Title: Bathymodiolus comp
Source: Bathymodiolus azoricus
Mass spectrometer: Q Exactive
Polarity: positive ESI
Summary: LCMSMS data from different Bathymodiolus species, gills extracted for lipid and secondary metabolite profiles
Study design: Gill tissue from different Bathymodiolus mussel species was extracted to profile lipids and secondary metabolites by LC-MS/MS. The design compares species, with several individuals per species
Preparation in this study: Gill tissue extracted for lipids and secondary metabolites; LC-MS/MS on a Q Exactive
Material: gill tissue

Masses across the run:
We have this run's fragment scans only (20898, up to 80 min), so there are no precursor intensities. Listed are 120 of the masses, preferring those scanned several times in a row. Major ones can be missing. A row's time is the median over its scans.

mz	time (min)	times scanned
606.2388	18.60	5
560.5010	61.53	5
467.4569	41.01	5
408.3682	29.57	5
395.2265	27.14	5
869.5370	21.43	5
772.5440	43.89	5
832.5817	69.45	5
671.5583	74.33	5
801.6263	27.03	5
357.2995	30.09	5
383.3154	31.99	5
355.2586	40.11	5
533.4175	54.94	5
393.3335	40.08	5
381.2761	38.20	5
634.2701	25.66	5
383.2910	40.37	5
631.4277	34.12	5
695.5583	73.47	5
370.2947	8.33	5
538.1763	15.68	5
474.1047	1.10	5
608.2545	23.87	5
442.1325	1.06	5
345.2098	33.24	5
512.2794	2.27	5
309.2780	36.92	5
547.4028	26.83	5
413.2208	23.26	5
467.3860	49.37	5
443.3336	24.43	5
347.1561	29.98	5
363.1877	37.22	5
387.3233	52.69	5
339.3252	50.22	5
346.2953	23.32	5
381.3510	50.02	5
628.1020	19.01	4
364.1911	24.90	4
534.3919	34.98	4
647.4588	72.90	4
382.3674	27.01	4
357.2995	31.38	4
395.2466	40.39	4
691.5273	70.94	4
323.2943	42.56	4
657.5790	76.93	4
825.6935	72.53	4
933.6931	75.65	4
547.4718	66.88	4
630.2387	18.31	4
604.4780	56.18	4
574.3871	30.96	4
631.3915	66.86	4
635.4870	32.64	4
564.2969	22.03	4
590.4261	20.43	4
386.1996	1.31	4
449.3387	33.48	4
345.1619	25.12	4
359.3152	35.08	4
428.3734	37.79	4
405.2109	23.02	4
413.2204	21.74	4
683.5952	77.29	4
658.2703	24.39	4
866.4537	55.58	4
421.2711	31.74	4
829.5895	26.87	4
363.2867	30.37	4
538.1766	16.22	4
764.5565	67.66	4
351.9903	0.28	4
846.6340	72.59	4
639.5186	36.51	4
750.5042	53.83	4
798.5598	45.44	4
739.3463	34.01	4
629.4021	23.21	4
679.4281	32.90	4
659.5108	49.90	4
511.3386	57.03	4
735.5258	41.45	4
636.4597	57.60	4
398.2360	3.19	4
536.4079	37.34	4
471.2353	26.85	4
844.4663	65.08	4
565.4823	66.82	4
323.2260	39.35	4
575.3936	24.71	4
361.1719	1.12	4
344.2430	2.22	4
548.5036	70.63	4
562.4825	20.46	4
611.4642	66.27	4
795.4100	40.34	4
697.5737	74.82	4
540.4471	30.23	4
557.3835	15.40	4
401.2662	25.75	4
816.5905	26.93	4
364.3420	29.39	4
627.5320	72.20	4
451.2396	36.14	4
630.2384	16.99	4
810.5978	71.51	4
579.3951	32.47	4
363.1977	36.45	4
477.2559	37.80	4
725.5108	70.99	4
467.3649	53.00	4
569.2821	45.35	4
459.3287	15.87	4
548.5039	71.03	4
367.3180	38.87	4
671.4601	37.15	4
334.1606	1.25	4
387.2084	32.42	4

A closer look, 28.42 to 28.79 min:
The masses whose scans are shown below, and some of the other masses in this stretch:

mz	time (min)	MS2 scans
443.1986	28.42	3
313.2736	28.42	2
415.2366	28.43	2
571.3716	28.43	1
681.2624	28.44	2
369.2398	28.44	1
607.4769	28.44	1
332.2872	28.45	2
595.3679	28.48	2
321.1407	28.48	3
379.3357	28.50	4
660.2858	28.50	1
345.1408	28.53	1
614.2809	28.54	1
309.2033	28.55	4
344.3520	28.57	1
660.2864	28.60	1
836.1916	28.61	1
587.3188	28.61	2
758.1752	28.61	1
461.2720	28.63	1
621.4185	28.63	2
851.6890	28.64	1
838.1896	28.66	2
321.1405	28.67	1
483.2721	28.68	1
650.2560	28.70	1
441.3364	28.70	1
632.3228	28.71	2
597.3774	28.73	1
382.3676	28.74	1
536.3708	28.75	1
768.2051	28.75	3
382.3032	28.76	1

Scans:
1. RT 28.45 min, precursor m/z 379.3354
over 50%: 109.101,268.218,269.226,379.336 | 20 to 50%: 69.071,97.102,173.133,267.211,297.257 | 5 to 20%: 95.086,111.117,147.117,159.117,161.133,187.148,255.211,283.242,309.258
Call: Tentative composition C28H43+.
Peak formulas, by exact mass:
69.071 C5H9+
95.086 C7H11+
97.102 C7H13+
109.101 C8H13+
111.117 C8H15+
147.117 C11H15+
159.117 C12H15+
161.133 C12H17+
173.133 C13H17+
187.148 C14H19+
255.211 C19H27+
267.211 C20H27+
268.218 C20H28+•
269.226 C20H29+
283.242 C21H31+ (loss of C7H12)
297.257 C22H33+ (loss of C6H10)
309.258 C23H33+ (loss of C5H10)
379.336 C28H43+ (precursor)

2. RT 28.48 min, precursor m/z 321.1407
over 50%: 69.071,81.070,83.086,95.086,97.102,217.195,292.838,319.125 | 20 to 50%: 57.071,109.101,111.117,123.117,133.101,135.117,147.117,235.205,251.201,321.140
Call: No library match. Tentative formulas, best first: C20H18FN2O+ 0.73; C17H19F2N2O2+ 0.08. Top candidate: [M+H]+ of C20H17FN2O. Assuming C20H18FN2O+: assigned product ions: 133.101 C10H13+, 109.101 C8H13+, 95.086 C7H11+, 83.086 C6H11+, 81.070 C6H9+, 69.071 C5H9+, 57.071 C4H9+.

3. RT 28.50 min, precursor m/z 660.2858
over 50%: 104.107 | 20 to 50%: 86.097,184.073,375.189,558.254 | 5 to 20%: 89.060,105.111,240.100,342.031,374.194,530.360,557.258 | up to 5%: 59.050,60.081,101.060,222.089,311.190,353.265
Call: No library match. Tentative formulas, best first: C30H46NO15+ 0.66. Assuming C30H46NO15+: assigned ions: 375.189 C14H31O11+, 342.031 C9H12NO13+, 89.060 C4H9O2+.

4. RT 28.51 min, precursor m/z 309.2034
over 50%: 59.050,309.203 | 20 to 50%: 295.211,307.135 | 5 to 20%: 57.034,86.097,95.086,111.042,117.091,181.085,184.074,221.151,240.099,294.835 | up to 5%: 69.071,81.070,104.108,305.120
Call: Likely formula C16H30O4 ([M+Na]+, ion C16H30NaO4+).
Possible structures for C16H30O4 [M+Na]+ (probability):
0.11 3-butanoyloxydodecanoic acid, CCCCCCCCCC(CC(=O)O)OC(=O)CCC
0.89 other
Peak formulas, by exact mass:
57.034 C3H5O+
59.050 C3H7O+
69.071 C5H9+
81.070 C6H9+
95.086 C7H11+
111.042 C4H8NaO2+
117.091 C6H13O2+
309.203 C16H30NaO4+ (precursor)

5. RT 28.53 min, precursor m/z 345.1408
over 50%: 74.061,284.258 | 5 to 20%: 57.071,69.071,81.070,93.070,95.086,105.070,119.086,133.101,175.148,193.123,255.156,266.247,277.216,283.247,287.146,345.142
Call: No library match. Formula: undetermined. Small ions: 133.101 C10H13+, 119.086 C9H11+, 105.070 C8H9+, 95.086 C7H11+, 93.070 C7H9+, 81.070 C6H9+, 74.061 C3H8NO+, 69.071 C5H9+.

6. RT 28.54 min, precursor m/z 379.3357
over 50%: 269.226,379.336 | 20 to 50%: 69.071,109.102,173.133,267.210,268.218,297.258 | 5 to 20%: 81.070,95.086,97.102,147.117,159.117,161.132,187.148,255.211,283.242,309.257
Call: Tentative composition C28H43+.
Peak formulas, by exact mass:
69.071 C5H9+
81.070 C6H9+
95.086 C7H11+
97.102 C7H13+
109.102 C8H13+
147.117 C11H15+
159.117 C12H15+
161.132 C12H17+
173.133 C13H17+
187.148 C14H19+
255.211 C19H27+
267.210 C20H27+
268.218 C20H28+•
269.226 C20H29+
283.242 C21H31+ (loss of C7H12)
297.258 C22H33+ (loss of C6H10)
309.257 C23H33+ (loss of C5H10)
379.336 C28H43+ (precursor)

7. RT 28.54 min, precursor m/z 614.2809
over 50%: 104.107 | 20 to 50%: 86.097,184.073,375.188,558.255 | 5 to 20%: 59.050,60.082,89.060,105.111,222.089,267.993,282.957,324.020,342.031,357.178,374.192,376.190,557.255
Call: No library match. Formula: undetermined. Small ions: 104.107 C5H14NO+, 89.060 C4H9O2+, 86.097 C5H12N+, 60.082 C3H10N+, 59.050 C3H7O+.

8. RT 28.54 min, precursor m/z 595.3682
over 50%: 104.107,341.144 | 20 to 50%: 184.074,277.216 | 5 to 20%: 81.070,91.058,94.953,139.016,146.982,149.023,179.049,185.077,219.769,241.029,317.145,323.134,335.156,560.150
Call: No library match. Formula: undetermined. Small ions: 104.107 C5H14NO+, 81.070 C6H9+.

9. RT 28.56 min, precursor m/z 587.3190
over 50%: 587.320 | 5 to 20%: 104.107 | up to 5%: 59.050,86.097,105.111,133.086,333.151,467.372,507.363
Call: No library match. Formula: undetermined. Small ions: 133.086 C6H13O3+, 104.107 C5H14NO+, 86.097 C5H12N+, 59.050 C3H7O+.

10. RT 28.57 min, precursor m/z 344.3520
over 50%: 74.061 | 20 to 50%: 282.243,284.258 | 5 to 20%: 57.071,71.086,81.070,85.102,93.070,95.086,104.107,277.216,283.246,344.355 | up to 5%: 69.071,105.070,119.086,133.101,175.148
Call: Tentative composition C21H46NO2+.
Peak formulas, by exact mass:
57.071 C4H9+
69.071 C5H9+
71.086 C5H11+
74.061 C3H8NO+
81.070 C6H9+
85.102 C6H13+
93.070 C7H9+
95.086 C7H11+
104.107 C5H14NO+
344.355 C21H46NO2+ (precursor)

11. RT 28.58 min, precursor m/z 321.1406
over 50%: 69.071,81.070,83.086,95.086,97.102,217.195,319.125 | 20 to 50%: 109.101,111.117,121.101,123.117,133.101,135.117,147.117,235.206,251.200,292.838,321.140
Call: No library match. Formula: undetermined. Small ions: 135.117 C10H15+, 133.101 C10H13+, 123.117 C9H15+, 121.101 C9H13+, 111.117 C8H15+, 109.101 C8H13+, 97.102 C7H13+, 95.086 C7H11+, 83.086 C6H11+, 81.070 C6H9+, 69.071 C5H9+.

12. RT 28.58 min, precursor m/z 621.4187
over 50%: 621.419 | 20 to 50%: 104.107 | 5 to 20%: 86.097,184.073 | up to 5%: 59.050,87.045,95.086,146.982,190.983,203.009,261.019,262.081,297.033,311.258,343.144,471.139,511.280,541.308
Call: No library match. Formula: undetermined. Small ions: 104.107 C5H14NO+, 86.097 C5H12N+, 59.050 C3H7O+.

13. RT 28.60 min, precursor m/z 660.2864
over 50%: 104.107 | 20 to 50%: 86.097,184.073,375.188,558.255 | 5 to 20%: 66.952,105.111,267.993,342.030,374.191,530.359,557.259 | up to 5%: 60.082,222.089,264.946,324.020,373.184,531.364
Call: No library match. Formula: undetermined. Small ions: 104.107 C5H14NO+, 86.097 C5H12N+.

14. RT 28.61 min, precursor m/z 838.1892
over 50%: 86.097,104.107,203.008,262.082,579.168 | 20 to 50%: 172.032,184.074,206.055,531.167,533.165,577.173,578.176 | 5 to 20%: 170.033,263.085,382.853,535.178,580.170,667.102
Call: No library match. Formula: undetermined. Small ions: 104.107 C5H14NO+, 86.097 C5H12N+.

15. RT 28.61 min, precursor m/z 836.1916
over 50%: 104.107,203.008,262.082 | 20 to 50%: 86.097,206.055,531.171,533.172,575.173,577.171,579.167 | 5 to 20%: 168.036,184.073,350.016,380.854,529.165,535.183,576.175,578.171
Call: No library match. Formula: undetermined. Small ions: 104.107 C5H14NO+, 86.097 C5H12N+.

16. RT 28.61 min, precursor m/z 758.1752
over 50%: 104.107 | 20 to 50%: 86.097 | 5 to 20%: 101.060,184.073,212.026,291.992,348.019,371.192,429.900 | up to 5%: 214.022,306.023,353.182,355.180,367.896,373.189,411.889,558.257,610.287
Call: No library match. Formula: undetermined. Small ions: 104.107 C5H14NO+, 101.060 C5H9O2+, 86.097 C5H12N+.

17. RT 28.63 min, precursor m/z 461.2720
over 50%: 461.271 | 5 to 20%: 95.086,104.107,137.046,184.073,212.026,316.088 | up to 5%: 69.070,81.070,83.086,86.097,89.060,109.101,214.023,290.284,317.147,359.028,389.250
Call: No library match. Formula: undetermined. Small ions: 109.101 C8H13+, 104.107 C5H14NO+, 95.086 C7H11+, 89.060 C4H9O2+, 86.097 C5H12N+, 83.086 C6H11+, 81.070 C6H9+, 69.070 C5H9+.

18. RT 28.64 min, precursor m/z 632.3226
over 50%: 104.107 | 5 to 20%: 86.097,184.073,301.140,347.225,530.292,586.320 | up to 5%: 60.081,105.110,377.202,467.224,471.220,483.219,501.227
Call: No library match. Formula: undetermined. Small ions: 104.107 C5H14NO+, 86.097 C5H12N+.

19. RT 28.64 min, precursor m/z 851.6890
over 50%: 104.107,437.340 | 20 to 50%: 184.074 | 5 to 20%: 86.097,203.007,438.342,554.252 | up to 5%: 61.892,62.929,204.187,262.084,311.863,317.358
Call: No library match. Formula: undetermined. Small ions: 104.107 C5H14NO+, 86.097 C5H12N+.

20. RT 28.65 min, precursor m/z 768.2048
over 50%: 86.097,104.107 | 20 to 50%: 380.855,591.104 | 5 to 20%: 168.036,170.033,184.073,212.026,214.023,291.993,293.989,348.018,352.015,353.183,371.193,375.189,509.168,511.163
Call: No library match. Formula: undetermined. Small ions: 104.107 C5H14NO+, 86.097 C5H12N+.

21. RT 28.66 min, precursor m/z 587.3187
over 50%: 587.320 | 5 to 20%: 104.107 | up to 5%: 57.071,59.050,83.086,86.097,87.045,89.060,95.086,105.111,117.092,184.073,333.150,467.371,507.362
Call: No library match. Formula: undetermined. Small ions: 104.107 C5H14NO+, 89.060 C4H9O2+, 86.097 C5H12N+, 59.050 C3H7O+.

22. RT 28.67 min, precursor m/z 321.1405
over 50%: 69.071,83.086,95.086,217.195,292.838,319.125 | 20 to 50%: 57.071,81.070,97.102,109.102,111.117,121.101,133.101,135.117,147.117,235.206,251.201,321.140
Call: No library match. Formula: undetermined. Small ions: 135.117 C10H15+, 133.101 C10H13+, 121.101 C9H13+, 111.117 C8H15+, 109.102 C8H13+, 97.102 C7H13+, 95.086 C7H11+, 83.086 C6H11+, 81.070 C6H9+, 69.071 C5H9+, 57.071 C4H9+.

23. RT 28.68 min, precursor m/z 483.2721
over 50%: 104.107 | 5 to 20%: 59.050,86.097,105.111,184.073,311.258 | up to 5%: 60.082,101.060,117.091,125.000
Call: The ion is C22H44O9P+. Some main peaks are unassigned, so the spectrum may be mixed.

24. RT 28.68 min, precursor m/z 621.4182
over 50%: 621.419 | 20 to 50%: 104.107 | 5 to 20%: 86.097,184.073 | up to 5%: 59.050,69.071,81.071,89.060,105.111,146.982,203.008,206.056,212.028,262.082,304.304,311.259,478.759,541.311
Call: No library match. Formula: undetermined. Small ions: 104.107 C5H14NO+, 86.097 C5H12N+.

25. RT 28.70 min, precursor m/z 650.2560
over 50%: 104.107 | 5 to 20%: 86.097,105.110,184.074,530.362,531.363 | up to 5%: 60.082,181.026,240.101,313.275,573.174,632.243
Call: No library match. Tentative formulas, best first: C33H41NNaO11+ 0.12. Small ions: 104.107 C5H14NO+, 86.097 C5H12N+.

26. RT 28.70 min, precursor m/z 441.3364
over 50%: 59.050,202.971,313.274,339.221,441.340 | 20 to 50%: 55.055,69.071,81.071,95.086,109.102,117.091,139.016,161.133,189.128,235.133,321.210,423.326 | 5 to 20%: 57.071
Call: Likely formula C29H44O3 ([M+H]+, ion C29H45O3+).
Peak formulas, by exact mass:
55.055 C4H7+
57.071 C4H9+
59.050 C3H7O+
69.071 C5H9+
81.071 C6H9+
95.086 C7H11+
109.102 C8H13+
117.091 C6H13O2+
161.133 C12H17+
189.128 C13H17O+
235.133 C14H19O3+
313.274 C19H37O3+
423.326 C29H43O2+ (loss of H2O)
441.340 C29H45O3+ (precursor)

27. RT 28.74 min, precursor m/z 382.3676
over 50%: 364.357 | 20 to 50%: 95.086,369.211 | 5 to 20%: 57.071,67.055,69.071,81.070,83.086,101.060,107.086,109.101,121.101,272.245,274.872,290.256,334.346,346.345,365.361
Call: Likely formula C24H47NO2 ([M+H]+, ion C24H48NO2+).
Peak formulas, by exact mass:
57.071 C4H9+
67.055 C5H7+
69.071 C5H9+
81.070 C6H9+
83.086 C6H11+
95.086 C7H11+
101.060 C5H9O2+
107.086 C8H11+
109.101 C8H13+
121.101 C9H13+
364.357 C24H46NO+ (loss of H2O)

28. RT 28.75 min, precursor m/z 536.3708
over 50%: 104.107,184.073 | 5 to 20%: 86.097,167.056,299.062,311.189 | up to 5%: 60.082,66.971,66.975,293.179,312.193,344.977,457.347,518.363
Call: [M+H]+ of LPC 19:1, C27H54NO7P (rule-based lipid annotation).
Peak formulas, by exact mass:
60.082 C3H10N+
86.097 C5H12N+
104.107 C5H14NO+
184.073 C5H15NO4P+
518.363 C27H53NO6P+ (loss of H2O)

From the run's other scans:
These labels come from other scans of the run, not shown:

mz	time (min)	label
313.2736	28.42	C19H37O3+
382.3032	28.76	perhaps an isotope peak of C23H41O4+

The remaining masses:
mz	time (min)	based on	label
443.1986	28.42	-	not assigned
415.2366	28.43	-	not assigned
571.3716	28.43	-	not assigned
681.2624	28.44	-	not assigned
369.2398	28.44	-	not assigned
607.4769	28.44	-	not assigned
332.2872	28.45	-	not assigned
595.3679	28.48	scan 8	not assigned
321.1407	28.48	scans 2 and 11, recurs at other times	not assigned (perhaps background, or a peak's tail)
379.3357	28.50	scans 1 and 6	tentatively C28H43+
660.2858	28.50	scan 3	not assigned
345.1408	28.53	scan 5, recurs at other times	not assigned (perhaps background, or a peak's tail)
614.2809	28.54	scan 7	not assigned
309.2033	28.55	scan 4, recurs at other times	probably C16H30O4 [M+Na]+ (perhaps background, or a peak's tail)
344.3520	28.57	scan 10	tentatively C21H46NO2+
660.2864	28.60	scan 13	not assigned
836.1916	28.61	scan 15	not assigned
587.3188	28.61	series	likely an ethoxylated polymer, in a series with steps of C2H4O
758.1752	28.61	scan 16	not assigned
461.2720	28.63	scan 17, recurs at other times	not assigned (perhaps background, or a peak's tail)
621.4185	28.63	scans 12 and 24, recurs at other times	not assigned (perhaps background, or a peak's tail)
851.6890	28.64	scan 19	not assigned
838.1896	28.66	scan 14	not assigned
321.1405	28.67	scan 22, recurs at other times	not assigned (perhaps background, or a peak's tail)
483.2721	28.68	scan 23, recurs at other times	probably C22H44O9P+ (the spectrum may be mixed) (perhaps background, or a peak's tail)
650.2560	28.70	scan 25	not assigned
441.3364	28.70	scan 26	probably C29H44O3 [M+H]+
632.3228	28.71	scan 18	not assigned
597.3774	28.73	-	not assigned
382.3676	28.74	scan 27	probably C24H47NO2 [M+H]+
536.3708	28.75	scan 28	LPC 19:1, C27H54NO7P [M+H]+
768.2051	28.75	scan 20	not assigned